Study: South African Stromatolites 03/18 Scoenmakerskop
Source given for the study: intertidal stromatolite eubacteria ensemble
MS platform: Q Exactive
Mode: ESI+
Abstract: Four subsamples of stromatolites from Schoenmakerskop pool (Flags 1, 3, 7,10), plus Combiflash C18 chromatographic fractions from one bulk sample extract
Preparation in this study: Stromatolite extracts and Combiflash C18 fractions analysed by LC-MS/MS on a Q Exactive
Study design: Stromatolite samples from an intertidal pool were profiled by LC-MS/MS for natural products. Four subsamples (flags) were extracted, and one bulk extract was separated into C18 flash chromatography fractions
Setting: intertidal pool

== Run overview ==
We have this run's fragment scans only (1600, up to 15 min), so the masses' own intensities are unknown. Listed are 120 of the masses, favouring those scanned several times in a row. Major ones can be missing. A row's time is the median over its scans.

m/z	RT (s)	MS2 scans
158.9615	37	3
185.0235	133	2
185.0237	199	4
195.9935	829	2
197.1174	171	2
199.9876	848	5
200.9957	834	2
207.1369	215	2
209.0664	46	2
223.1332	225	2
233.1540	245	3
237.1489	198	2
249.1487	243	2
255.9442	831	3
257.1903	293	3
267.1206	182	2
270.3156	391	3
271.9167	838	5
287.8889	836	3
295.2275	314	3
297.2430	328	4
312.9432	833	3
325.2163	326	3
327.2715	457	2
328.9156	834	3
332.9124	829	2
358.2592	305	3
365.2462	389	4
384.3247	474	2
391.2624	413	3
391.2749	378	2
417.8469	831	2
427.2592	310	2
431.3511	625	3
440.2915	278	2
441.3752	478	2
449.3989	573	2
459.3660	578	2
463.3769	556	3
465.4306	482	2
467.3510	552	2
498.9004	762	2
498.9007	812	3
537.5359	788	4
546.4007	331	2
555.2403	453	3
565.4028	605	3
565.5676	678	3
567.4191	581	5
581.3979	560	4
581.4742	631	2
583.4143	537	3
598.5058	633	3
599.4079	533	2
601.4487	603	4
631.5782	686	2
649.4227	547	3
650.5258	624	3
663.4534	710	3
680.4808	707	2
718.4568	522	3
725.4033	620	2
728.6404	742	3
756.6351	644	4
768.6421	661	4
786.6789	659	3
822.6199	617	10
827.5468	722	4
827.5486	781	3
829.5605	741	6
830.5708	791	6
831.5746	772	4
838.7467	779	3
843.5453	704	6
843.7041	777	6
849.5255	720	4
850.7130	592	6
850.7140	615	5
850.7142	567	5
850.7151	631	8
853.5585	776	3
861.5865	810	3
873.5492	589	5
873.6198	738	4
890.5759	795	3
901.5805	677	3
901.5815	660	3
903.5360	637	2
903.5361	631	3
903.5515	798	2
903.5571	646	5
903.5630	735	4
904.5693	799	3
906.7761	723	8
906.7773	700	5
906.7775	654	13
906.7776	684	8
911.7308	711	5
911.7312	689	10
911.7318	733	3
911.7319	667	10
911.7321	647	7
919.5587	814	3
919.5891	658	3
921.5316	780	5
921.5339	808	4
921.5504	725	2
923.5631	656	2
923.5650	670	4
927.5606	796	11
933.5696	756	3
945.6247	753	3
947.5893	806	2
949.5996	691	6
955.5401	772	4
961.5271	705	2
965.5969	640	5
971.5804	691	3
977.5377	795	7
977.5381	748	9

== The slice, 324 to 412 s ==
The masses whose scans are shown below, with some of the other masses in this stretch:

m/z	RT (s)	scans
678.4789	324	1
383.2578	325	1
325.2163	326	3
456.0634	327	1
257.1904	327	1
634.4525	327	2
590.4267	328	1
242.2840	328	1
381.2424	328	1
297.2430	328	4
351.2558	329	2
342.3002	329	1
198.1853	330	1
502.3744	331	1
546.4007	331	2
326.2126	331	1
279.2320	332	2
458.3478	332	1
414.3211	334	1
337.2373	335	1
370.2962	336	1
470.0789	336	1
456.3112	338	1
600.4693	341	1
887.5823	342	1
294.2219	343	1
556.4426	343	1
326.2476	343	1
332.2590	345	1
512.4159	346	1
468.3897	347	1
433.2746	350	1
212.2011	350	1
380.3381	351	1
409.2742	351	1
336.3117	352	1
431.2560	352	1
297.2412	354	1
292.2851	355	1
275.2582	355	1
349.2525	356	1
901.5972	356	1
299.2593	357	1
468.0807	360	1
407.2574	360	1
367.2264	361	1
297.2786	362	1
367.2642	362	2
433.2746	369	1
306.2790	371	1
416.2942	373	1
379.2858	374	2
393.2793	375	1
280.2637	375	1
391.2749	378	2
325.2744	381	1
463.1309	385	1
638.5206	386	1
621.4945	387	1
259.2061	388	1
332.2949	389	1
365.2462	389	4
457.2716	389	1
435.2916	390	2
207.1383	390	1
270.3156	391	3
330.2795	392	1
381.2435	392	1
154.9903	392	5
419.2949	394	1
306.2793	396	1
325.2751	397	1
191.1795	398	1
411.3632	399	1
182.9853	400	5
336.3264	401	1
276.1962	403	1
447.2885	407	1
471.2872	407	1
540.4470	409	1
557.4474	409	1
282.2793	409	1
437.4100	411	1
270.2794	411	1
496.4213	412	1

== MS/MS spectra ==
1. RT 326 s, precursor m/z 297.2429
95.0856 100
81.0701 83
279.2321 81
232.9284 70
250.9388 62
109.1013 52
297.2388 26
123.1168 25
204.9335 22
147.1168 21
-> The ion is C18H33O3+. Estimated probability 1.00.
Peak assignments: m/z 81.0701 C6H9+; m/z 95.0856 C7H11+; m/z 109.1013 C8H13+; m/z 123.1168 C9H15+; m/z 147.1168 C11H15+; m/z 279.2321 C18H31O2+ loss of H2O

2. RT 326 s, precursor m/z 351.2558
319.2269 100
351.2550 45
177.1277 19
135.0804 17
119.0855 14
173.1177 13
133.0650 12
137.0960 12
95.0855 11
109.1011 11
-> The ion is C21H35O4+. Estimated probability 1.00.
Peak assignments: m/z 95.0855 C7H11+; m/z 109.1011 C8H13+; m/z 119.0855 C9H11+; m/z 133.0650 C9H9O+; m/z 135.0804 C9H11O+; m/z 137.0960 C9H13O+; m/z 173.1177 C9H17O3+; m/z 177.1277 C12H17O+; m/z 319.2269 C20H31O3+ loss of CH4O; m/z 351.2550 C21H35O4+ (precursor)

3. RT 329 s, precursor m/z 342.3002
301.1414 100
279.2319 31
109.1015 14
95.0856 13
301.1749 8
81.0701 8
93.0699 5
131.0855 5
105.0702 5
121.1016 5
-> C20H40NO3+; most likely C20H36O3 as [M+NH4]+. No structure assigned.

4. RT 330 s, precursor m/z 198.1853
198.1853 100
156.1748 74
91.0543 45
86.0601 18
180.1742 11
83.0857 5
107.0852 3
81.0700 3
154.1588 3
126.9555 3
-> The ion is C12H24NO+. Estimated probability 0.98.
Ranked candidates for C12H23NO [M+H]+: N-[(E)-dec-1-enyl]acetamide, CCCCCCCCC=CNC(C)=O 0.20; not listed 0.80
Peak assignments: m/z 81.0700 C6H9+; m/z 83.0857 C6H11+; m/z 86.0601 C4H8NO+; m/z 91.0543 C7H7+; m/z 107.0852 C8H11+; m/z 154.1588 C10H20N+ loss of C2H4O; m/z 156.1748 C10H22N+ loss of C2H2O; m/z 180.1742 C12H22N+ loss of H2O; m/z 198.1853 C12H24NO+ (precursor)

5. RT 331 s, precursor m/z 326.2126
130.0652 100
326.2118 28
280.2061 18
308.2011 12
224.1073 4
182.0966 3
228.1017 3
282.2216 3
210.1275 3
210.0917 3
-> C21H28NO2+; most likely C21H27NO2 as [M+H]+. No structure assigned. Estimated probability 0.86.
Peak assignments: m/z 130.0652 C9H8N+; m/z 224.1073 C15H14NO+; m/z 280.2061 C20H26N+ loss of CH2O2; m/z 308.2011 C21H26NO+ loss of H2O; m/z 326.2118 C21H28NO2+ (precursor)

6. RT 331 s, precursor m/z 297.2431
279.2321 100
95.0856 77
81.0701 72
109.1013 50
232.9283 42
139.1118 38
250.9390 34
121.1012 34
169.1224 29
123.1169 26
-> The ion is C18H33O3+. Estimated probability 1.00.
Peak assignments: m/z 81.0701 C6H9+; m/z 95.0856 C7H11+; m/z 109.1013 C8H13+; m/z 121.1012 C9H13+; m/z 123.1169 C9H15+; m/z 139.1118 C9H15O+; m/z 169.1224 C10H17O2+; m/z 279.2321 C18H31O2+ loss of H2O

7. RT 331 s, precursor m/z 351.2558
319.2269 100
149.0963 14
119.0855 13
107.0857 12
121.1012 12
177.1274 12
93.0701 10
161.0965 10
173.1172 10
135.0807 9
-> The ion is C21H35O4+. Estimated probability 1.00.
Peak assignments: m/z 93.0701 C7H9+; m/z 107.0857 C8H11+; m/z 119.0855 C9H11+; m/z 121.1012 C9H13+; m/z 135.0807 C9H11O+; m/z 149.0963 C10H13O+; m/z 161.0965 C11H13O+; m/z 173.1172 C9H17O3+; m/z 177.1274 C12H17O+; m/z 319.2269 C20H31O3+ loss of CH4O

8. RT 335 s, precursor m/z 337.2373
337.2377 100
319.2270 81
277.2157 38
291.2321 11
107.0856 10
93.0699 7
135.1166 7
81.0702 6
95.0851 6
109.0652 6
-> The ion is C20H33O4+. Estimated probability 1.00.
Peak assignments: m/z 81.0702 C6H9+; m/z 93.0699 C7H9+; m/z 95.0851 C7H11+; m/z 107.0856 C8H11+; m/z 109.0652 C7H9O+; m/z 135.1166 C10H15+; m/z 277.2157 C18H29O2+ loss of C2H4O2; m/z 291.2321 C19H31O2+ loss of CH2O2; m/z 319.2270 C20H31O3+ loss of H2O; m/z 337.2377 C20H33O4+ (precursor)

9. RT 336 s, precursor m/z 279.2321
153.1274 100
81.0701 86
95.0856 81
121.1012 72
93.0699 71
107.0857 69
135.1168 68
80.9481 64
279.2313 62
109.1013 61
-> The ion is C18H31O2+. Estimated probability 1.00.
Peak assignments: m/z 81.0701 C6H9+; m/z 93.0699 C7H9+; m/z 95.0856 C7H11+; m/z 107.0857 C8H11+; m/z 109.1013 C8H13+; m/z 121.1012 C9H13+; m/z 135.1168 C10H15+; m/z 153.1274 C10H17O+; m/z 279.2313 C18H31O2+ (precursor)

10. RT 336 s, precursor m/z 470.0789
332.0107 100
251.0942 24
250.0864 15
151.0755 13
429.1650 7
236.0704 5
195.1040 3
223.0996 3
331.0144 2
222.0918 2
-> Formula candidates: C16H24NO11S2+, score 0.87. Under C16H24NO11S2+: assigned product ions: 332.0107 C8H14NO9S2+, 250.0864 C16H12NO2+, 236.0704 C15H10NO2+, 151.0755 C9H11O2+. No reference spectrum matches.

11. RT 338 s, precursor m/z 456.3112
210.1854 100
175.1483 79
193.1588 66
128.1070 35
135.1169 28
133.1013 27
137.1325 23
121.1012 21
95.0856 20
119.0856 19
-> Formula C28H41NO4 ([M+H]+), rings plus double bonds: 9. No structure assigned.
Peak assignments: m/z 95.0856 C7H11+; m/z 119.0856 C9H11+; m/z 121.1012 C9H13+; m/z 128.1070 C7H14NO+; m/z 133.1013 C10H13+; m/z 135.1169 C10H15+; m/z 137.1325 C10H17+; m/z 175.1483 C13H19+; m/z 193.1588 C13H21O+; m/z 210.1854 C13H24NO+

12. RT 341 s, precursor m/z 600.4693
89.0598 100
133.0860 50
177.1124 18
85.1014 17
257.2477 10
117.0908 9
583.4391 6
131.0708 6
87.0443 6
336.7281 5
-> C30H66NO10+; most likely C30H62O10 as [M+NH4]+. No structure assigned. Estimated probability 0.96.
Ranked candidates for C30H62O10 [M+NH4]+: CCCCCCCCCCOCC(C)OCC(C)OCCOCCOCCOCCOCCOCCOCCO 0.51; Polidocanol, CCCCCCCCCCCCOCCOCCOCCOCCOCCOCCOCCOCCOCCO 0.03; not listed 0.46
Peak assignments: m/z 85.1014 C6H13+; m/z 87.0443 C4H7O2+; m/z 89.0598 C4H9O2+; m/z 117.0908 C6H13O2+; m/z 131.0708 C6H11O3+; m/z 133.0860 C6H13O3+; m/z 177.1124 C8H17O4+; m/z 257.2477 C16H33O2+

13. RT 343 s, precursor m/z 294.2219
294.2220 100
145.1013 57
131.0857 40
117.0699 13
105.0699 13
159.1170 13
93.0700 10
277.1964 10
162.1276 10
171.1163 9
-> The ion is C21H28N+. Estimated probability 1.00.
Peak assignments: m/z 93.0700 C7H9+; m/z 105.0699 C8H9+; m/z 117.0699 C9H9+; m/z 131.0857 C10H11+; m/z 145.1013 C11H13+; m/z 159.1170 C12H15+; m/z 162.1276 C11H16N+; m/z 171.1163 C13H15+; m/z 277.1964 C21H25+ loss of NH3; m/z 294.2220 C21H28N+ (precursor)

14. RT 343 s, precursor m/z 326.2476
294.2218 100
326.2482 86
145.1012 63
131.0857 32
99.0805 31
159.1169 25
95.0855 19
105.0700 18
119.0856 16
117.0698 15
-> C22H32NO+; most likely C22H31NO as [M+H]+. No structure assigned. Estimated probability 0.86.
Peak assignments: m/z 95.0855 C7H11+; m/z 99.0805 C6H11O+; m/z 105.0700 C8H9+; m/z 117.0698 C9H9+; m/z 119.0856 C9H11+; m/z 131.0857 C10H11+; m/z 145.1012 C11H13+; m/z 159.1169 C12H15+; m/z 294.2218 C21H28N+ loss of CH4O; m/z 326.2482 C22H32NO+ (precursor)

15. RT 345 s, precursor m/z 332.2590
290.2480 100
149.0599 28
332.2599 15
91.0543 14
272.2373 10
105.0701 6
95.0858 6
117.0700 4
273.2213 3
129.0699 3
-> The ion is C21H34NO2+. Estimated probability 1.00.
Peak assignments: m/z 91.0543 C7H7+; m/z 95.0858 C7H11+; m/z 105.0701 C8H9+; m/z 149.0599 C9H9O2+; m/z 272.2373 C19H30N+ loss of C2H4O2; m/z 290.2480 C19H32NO+ loss of C2H2O; m/z 332.2599 C21H34NO2+ (precursor)

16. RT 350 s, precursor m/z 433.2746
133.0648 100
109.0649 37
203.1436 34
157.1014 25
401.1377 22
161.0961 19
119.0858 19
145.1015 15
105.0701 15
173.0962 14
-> The ion is C29H37O3+. Estimated probability 0.96.
Peak assignments: m/z 105.0701 C8H9+; m/z 109.0649 C7H9O+; m/z 119.0858 C9H11+; m/z 133.0648 C9H9O+; m/z 145.1015 C11H13+; m/z 157.1014 C12H13+; m/z 161.0961 C11H13O+; m/z 173.0962 C12H13O+; m/z 203.1436 C14H19O+

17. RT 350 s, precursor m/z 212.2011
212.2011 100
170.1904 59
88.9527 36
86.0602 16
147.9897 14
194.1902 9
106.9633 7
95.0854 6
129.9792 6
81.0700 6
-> The ion is C13H26NO+. Estimated probability 0.98.
Peak assignments: m/z 81.0700 C6H9+; m/z 86.0602 C4H8NO+; m/z 95.0854 C7H11+; m/z 170.1904 C11H24N+ loss of C2H2O; m/z 194.1902 C13H24N+ loss of H2O; m/z 212.2011 C13H26NO+ (precursor)

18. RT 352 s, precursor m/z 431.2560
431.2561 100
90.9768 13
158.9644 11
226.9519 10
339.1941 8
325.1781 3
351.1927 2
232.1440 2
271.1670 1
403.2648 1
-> The ion is C27H36NaO3+. Another ion of the same compound would help confirm this.

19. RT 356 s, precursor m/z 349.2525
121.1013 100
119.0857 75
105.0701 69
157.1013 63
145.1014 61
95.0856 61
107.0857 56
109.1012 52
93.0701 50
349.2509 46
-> The ion is C25H33O+. Estimated probability 0.91.
Ranked candidates: CC(C=O)=CC=CC=C(C)C=CC=C(C)C=CC1C(C)=CC(O)CC1(C)C as [M+H-H2O]+ 0.09; CC(C=O)=CC=CC=C(C)C=CC=C(C)C=CC1C(C)=CC=CC1(C)C as [M+H]+ (in silico) 0.04; CC(C)=CC=CC(C)=CC=CC(C)=CC=CC=C(C)C=CC=C(C)C=O as [M+H]+ (in silico) 0.03; not listed 0.84
Peak assignments: m/z 93.0701 C7H9+; m/z 95.0856 C7H11+; m/z 105.0701 C8H9+; m/z 107.0857 C8H11+; m/z 109.1012 C8H13+; m/z 119.0857 C9H11+; m/z 121.1013 C9H13+; m/z 145.1014 C11H13+; m/z 157.1013 C12H13+; m/z 349.2509 C25H33O+ (precursor)

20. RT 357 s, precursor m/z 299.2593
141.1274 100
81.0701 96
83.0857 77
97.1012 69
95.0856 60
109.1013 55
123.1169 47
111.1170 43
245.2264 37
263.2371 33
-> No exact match. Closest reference: FA 18:2 ([M+H]+ 281.2475), shifted by +18.0106 (+H2O). That gives C18H35O3+. Reads as water added: a hydrated form, or a less dehydrated ion of the same compound. The link is tentative.
Peak assignments: m/z 81.0701 C6H9+; m/z 83.0857 C6H11+; m/z 95.0856 C7H11+; m/z 97.1012 C7H13+; m/z 109.1013 C8H13+; m/z 111.1170 C8H15+; m/z 123.1169 C9H15+; m/z 141.1274 C9H17O+; m/z 245.2264 C18H29+ loss of 3 H2O; m/z 263.2371 C18H31O+ loss of 2 H2O

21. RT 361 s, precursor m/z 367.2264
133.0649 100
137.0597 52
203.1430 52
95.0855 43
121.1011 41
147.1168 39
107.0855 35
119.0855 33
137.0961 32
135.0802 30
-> The ion is C24H31O3+. Estimated probability 0.98.
Peak assignments: m/z 95.0855 C7H11+; m/z 107.0855 C8H11+; m/z 119.0855 C9H11+; m/z 121.1011 C9H13+; m/z 133.0649 C9H9O+; m/z 135.0802 C9H11O+; m/z 137.0597 C8H9O2+; m/z 137.0961 C9H13O+; m/z 147.1168 C11H15+; m/z 203.1430 C14H19O+

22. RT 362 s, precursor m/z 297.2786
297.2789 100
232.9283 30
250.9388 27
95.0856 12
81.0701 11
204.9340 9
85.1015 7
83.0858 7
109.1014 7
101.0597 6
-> The ion is C19H37O2+.

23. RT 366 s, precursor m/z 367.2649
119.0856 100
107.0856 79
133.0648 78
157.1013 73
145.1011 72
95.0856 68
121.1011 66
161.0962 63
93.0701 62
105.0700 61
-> The ion is C25H35O2+. Estimated probability 0.97.
Peak assignments: m/z 93.0701 C7H9+; m/z 95.0856 C7H11+; m/z 105.0700 C8H9+; m/z 107.0856 C8H11+; m/z 119.0856 C9H11+; m/z 121.1011 C9H13+; m/z 133.0648 C9H9O+; m/z 145.1011 C11H13+; m/z 157.1013 C12H13+; m/z 161.0962 C11H13O+

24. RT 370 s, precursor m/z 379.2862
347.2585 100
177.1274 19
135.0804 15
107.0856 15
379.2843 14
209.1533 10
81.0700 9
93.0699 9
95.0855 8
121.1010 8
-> C23H39O4+; most likely C23H38O4 as [M+H]+. No structure assigned. Estimated probability 0.85.
Peak assignments: m/z 81.0700 C6H9+; m/z 93.0699 C7H9+; m/z 95.0855 C7H11+; m/z 107.0856 C8H11+; m/z 121.1010 C9H13+; m/z 135.0804 C9H11O+; m/z 177.1274 C12H17O+; m/z 209.1533 C13H21O2+; m/z 347.2585 C22H35O3+ loss of CH4O; m/z 379.2843 C23H39O4+ (precursor)

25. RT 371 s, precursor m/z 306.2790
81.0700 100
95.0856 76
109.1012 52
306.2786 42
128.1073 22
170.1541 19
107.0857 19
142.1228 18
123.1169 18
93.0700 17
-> The ion is C20H36NO+. Estimated probability 1.00.
Peak assignments: m/z 81.0700 C6H9+; m/z 93.0700 C7H9+; m/z 95.0856 C7H11+; m/z 107.0857 C8H11+; m/z 109.1012 C8H13+; m/z 123.1169 C9H15+; m/z 128.1073 C7H14NO+; m/z 142.1228 C8H16NO+; m/z 170.1541 C10H20NO+; m/z 306.2786 C20H36NO+ (precursor)

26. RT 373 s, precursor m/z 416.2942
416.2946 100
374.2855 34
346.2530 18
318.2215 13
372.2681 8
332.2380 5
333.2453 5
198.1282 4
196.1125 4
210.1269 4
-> Formula candidates: C29H38NO+, score 0.60; C21H42N3O3S+, score 0.17. If right, neutral C29H37NO, [M+H]+. Under C29H38NO+: fragments: 374.2855 C27H36N+, 372.2681 C27H34N+, 346.2530 C25H32N+, 332.2380 C24H30N+, 318.2215 C23H28N+, 198.1282 C14H16N+, 196.1125 C14H14N+. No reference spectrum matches.

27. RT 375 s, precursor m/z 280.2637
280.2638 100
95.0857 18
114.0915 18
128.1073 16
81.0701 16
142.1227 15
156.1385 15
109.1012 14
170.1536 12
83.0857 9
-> A weak lead: FA 18:2 amide, C18H33NO, [M+H]+. Estimated probability 0.54.
Peak assignments: m/z 81.0701 C6H9+; m/z 83.0857 C6H11+; m/z 95.0857 C7H11+; m/z 109.1012 C8H13+; m/z 114.0915 C6H12NO+; m/z 128.1073 C7H14NO+; m/z 142.1227 C8H16NO+; m/z 156.1385 C9H18NO+; m/z 170.1536 C10H20NO+; m/z 280.2638 C18H34NO+ (precursor)

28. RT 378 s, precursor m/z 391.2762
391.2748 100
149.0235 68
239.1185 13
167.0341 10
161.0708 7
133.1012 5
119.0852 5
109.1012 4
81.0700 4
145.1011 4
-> Small ions: 145.1011 C11H13+, 133.1012 C10H13+, 119.0852 C9H11+, 109.1012 C8H13+, 81.0700 C6H9+. No formula scored well. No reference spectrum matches.

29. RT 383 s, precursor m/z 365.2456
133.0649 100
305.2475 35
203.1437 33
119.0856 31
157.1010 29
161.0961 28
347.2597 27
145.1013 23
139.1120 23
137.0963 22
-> C25H33O2+; most likely C25H32O2 as [M+H]+. No structure assigned. Estimated probability 0.97. Class: Prenol lipids.
Ranked candidates for C25H32O2 [M+H]+: CC(C=O)=CC=CC=C(C)C=CC=C(C)C=CC1=C(C)C(=O)CCC1(C)C (in silico) 0.09; CC(C=CC1=C(O)CCCC1(C)C)=CC=CC(C)=Cc1ccc(O)c(C)c1 0.04; not listed 0.87
Peak assignments: m/z 119.0856 C9H11+; m/z 133.0649 C9H9O+; m/z 137.0963 C9H13O+; m/z 139.1120 C9H15O+; m/z 145.1013 C11H13+; m/z 157.1010 C12H13+; m/z 161.0961 C11H13O+; m/z 203.1437 C14H19O+

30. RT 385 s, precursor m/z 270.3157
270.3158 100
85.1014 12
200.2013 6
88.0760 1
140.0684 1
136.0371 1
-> The ion is C18H40N+. Estimated probability 1.00.
Peak assignments: m/z 85.1014 C6H13+; m/z 270.3158 C18H40N+ (precursor)

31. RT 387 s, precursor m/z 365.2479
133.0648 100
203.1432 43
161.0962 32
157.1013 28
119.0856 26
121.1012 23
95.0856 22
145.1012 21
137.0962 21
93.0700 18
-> C25H33O2+; most likely C25H32O2 as [M+H]+. No structure assigned. Estimated probability 0.99.
Ranked candidates for C25H32O2 [M+H]+: CC(C=O)=CC=CC=C(C)C=CC=C(C)C=CC1=C(C)C(=O)CCC1(C)C (in silico) 0.09; CC(C=CC1=C(O)CCCC1(C)C)=CC=CC(C)=Cc1ccc(O)c(C)c1 0.04; not listed 0.87
Peak assignments: m/z 93.0700 C7H9+; m/z 95.0856 C7H11+; m/z 119.0856 C9H11+; m/z 121.1012 C9H13+; m/z 133.0648 C9H9O+; m/z 137.0962 C9H13O+; m/z 145.1012 C11H13+; m/z 157.1013 C12H13+; m/z 161.0962 C11H13O+; m/z 203.1432 C14H19O+

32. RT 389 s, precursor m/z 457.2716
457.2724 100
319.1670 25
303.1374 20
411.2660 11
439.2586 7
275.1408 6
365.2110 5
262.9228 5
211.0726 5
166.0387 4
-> Mass differences fit CH2O2 to 411.2660. Formula candidates: C29H38NaO3+, score 0.15. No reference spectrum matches.

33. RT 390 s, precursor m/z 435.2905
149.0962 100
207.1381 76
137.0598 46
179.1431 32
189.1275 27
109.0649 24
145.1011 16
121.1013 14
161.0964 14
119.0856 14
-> Level 4: C29H39O3+.
Peak assignments: m/z 109.0649 C7H9O+; m/z 119.0856 C9H11+; m/z 121.1013 C9H13+; m/z 137.0598 C8H9O2+; m/z 145.1011 C11H13+; m/z 149.0962 C10H13O+; m/z 161.0964 C11H13O+; m/z 179.1431 C12H19O+; m/z 189.1275 C13H17O+; m/z 207.1381 C13H19O2+

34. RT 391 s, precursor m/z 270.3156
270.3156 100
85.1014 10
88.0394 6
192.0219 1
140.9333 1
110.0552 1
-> The ion is C18H40N+. Estimated probability 1.00. Class: Organonitrogen compounds.
Peak assignments: m/z 85.1014 C6H13+; m/z 270.3156 C18H40N+ (precursor)

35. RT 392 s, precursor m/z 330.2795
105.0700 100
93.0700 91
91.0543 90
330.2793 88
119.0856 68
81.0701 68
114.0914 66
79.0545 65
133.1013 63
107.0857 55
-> The ion is C22H36NO+. Estimated probability 0.99.
Peak assignments: m/z 79.0545 C6H7+; m/z 81.0701 C6H9+; m/z 91.0543 C7H7+; m/z 93.0700 C7H9+; m/z 105.0700 C8H9+; m/z 107.0857 C8H11+; m/z 114.0914 C6H12NO+; m/z 119.0856 C9H11+; m/z 133.1013 C10H13+; m/z 330.2793 C22H36NO+ (precursor)

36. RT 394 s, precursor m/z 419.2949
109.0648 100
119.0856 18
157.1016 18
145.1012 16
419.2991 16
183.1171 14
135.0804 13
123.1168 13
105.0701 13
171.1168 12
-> Best ion formula, uncertain: C29H39O2+. Estimated probability 0.64.
Peak assignments: m/z 105.0701 C8H9+; m/z 109.0648 C7H9O+; m/z 119.0856 C9H11+; m/z 123.1168 C9H15+; m/z 135.0804 C9H11O+; m/z 145.1012 C11H13+; m/z 157.1016 C12H13+; m/z 171.1168 C13H15+; m/z 183.1171 C14H15+; m/z 419.2991 C29H39O2+ (precursor)

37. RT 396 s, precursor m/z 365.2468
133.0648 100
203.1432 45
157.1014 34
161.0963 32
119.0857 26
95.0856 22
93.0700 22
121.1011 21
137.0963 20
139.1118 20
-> C25H33O2+; most likely C25H32O2 as [M+H]+. No structure assigned. Estimated probability 0.99.
Ranked candidates for C25H32O2 [M+H]+: CC(C=O)=CC=CC=C(C)C=CC=C(C)C=CC1=C(C)C(=O)CCC1(C)C (in silico) 0.09; CC(C=CC1=C(O)CCCC1(C)C)=CC=CC(C)=Cc1ccc(O)c(C)c1 0.04; not listed 0.87
Peak assignments: m/z 93.0700 C7H9+; m/z 95.0856 C7H11+; m/z 119.0857 C9H11+; m/z 121.1011 C9H13+; m/z 133.0648 C9H9O+; m/z 137.0963 C9H13O+; m/z 139.1118 C9H15O+; m/z 157.1014 C12H13+; m/z 161.0963 C11H13O+; m/z 203.1432 C14H19O+

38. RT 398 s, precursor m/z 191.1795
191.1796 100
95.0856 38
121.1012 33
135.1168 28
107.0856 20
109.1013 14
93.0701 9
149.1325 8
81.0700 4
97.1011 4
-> The ion is C14H23+. Estimated probability 1.00.
Peak assignments: m/z 81.0700 C6H9+; m/z 93.0701 C7H9+ loss of C7H14; m/z 95.0856 C7H11+ loss of C7H12; m/z 97.1011 C7H13+ loss of C7H10; m/z 107.0856 C8H11+ loss of C6H12; m/z 109.1013 C8H13+ loss of C6H10; m/z 121.1012 C9H13+ loss of C5H10; m/z 135.1168 C10H15+ loss of C4H8; m/z 149.1325 C11H17+ loss of C3H6; m/z 191.1796 C14H23+ (precursor)

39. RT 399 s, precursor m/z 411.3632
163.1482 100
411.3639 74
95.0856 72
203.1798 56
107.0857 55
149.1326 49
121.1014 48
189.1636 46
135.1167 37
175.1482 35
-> The ion is C29H47O+. Estimated probability 1.00.
Peak assignments: m/z 95.0856 C7H11+; m/z 107.0857 C8H11+; m/z 121.1014 C9H13+; m/z 135.1167 C10H15+; m/z 149.1326 C11H17+; m/z 163.1482 C12H19+; m/z 175.1482 C13H19+; m/z 189.1636 C14H21+; m/z 203.1798 C15H23+; m/z 411.3639 C29H47O+ (precursor)

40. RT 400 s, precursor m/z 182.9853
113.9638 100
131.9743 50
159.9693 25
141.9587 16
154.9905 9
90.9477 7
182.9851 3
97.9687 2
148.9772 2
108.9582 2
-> Likely inorganic or metal-containing ion. Estimated probability 0.80.

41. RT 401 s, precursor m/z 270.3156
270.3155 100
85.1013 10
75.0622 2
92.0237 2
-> The ion is C18H40N+. Estimated probability 1.00.
Peak assignments: m/z 85.1013 C6H13+; m/z 270.3155 C18H40N+ (precursor)

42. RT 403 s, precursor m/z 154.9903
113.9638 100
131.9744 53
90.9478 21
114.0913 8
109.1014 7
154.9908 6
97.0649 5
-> Likely iron adduct ion: FeC4H7N2O+. Estimated probability 0.92.

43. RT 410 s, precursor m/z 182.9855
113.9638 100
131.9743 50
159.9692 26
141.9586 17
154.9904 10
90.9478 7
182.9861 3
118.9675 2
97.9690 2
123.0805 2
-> Likely inorganic or metal-containing ion. Estimated probability 0.80.

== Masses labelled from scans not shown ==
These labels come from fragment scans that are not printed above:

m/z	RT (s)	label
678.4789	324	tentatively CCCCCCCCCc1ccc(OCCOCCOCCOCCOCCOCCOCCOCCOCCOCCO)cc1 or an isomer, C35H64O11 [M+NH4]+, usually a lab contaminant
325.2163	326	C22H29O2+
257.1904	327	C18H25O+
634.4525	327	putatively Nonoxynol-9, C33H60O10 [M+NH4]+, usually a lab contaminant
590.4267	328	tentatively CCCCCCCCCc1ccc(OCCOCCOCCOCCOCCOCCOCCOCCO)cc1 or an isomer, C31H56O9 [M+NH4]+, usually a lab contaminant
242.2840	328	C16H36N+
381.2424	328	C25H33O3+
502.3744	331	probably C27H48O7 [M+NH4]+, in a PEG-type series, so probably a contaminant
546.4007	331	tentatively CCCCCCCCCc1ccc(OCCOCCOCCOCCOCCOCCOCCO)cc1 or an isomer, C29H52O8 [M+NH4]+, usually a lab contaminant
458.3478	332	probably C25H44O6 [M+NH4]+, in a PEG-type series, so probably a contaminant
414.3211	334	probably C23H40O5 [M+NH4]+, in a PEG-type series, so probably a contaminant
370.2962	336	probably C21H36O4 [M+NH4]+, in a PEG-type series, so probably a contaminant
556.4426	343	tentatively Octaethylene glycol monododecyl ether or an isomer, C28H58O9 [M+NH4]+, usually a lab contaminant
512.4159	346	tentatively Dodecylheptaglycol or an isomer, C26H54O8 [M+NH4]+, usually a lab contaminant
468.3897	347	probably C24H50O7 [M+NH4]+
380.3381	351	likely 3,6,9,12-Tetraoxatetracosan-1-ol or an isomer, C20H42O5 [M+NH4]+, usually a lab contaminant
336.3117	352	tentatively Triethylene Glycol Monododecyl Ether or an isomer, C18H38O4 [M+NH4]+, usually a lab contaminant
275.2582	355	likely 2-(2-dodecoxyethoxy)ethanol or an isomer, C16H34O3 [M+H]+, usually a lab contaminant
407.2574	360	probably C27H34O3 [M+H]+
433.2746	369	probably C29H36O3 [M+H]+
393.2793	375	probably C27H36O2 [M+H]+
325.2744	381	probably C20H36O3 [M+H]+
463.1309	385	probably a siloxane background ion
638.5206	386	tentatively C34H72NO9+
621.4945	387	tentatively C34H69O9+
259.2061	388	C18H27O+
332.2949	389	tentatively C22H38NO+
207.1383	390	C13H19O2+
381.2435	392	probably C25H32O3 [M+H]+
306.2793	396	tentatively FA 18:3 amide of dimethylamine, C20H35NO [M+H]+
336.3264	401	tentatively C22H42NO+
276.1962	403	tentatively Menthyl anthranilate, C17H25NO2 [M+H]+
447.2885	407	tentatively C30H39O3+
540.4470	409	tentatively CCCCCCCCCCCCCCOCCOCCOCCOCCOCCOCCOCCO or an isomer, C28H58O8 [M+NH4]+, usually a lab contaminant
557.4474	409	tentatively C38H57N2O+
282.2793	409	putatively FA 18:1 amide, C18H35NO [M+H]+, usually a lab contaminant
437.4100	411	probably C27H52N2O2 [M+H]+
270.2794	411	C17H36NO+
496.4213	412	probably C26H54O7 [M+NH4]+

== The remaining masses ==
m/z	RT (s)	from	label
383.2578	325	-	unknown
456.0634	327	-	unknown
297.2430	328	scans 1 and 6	C18H33O3+
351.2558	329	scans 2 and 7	C21H35O4+
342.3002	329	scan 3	probably C20H36O3 [M+NH4]+
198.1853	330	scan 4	C12H24NO+
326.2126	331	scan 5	probably C21H27NO2 [M+H]+
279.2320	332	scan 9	C18H31O2+
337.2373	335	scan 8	C20H33O4+
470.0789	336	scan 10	unknown
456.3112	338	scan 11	probably C28H41NO4 [M+H]+
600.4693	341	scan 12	probably C30H62O10 [M+NH4]+
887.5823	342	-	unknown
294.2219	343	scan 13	C21H28N+
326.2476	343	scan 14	probably C22H31NO [M+H]+
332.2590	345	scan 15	C21H34NO2+
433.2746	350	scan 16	C29H37O3+
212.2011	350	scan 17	C13H26NO+
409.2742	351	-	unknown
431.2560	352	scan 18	probably C27H36NaO3+
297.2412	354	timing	probably [M+Na]+ of the molecule that gives 275.2582 (likely 2-(2-dodecoxyethoxy)ethanol or an isomer), usually a lab contaminant
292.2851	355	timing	probably [M+NH4]+ of the molecule that gives 275.2582 (likely 2-(2-dodecoxyethoxy)ethanol or an isomer), usually a lab contaminant
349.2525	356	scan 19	C25H33O+
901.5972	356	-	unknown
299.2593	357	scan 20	C18H35O3+
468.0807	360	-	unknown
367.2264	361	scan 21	C24H31O3+
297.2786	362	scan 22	probably C19H37O2+
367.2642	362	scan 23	C25H35O2+
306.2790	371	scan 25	C20H36NO+
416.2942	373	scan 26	unknown
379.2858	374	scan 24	probably C23H38O4 [M+H]+
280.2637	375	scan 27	tentatively FA 18:2 amide, C18H33NO [M+H]+
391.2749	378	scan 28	unknown
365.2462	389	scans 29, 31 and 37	probably C25H32O2 [M+H]+
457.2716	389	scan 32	unknown
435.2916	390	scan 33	C29H39O3+
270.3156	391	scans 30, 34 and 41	C18H40N+
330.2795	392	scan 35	C22H36NO+
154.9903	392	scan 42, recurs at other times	probably an iron adduct ion (perhaps background, or a peak's tail)
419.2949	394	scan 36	tentatively C29H39O2+
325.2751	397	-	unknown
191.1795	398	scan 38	C14H23+
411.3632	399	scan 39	C29H47O+
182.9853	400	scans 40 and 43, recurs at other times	probably an inorganic or metal-containing ion (perhaps background, or a peak's tail)
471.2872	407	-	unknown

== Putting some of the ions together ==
- At 355 s, 3 masses probably come from one molecule, likely 2-(2-dodecoxyethoxy)ethanol or an isomer (C16H34O3), usually a lab contaminant: 275.2582 [M+H]+, 297.2412 [M+Na]+ and 292.2851 [M+NH4]+.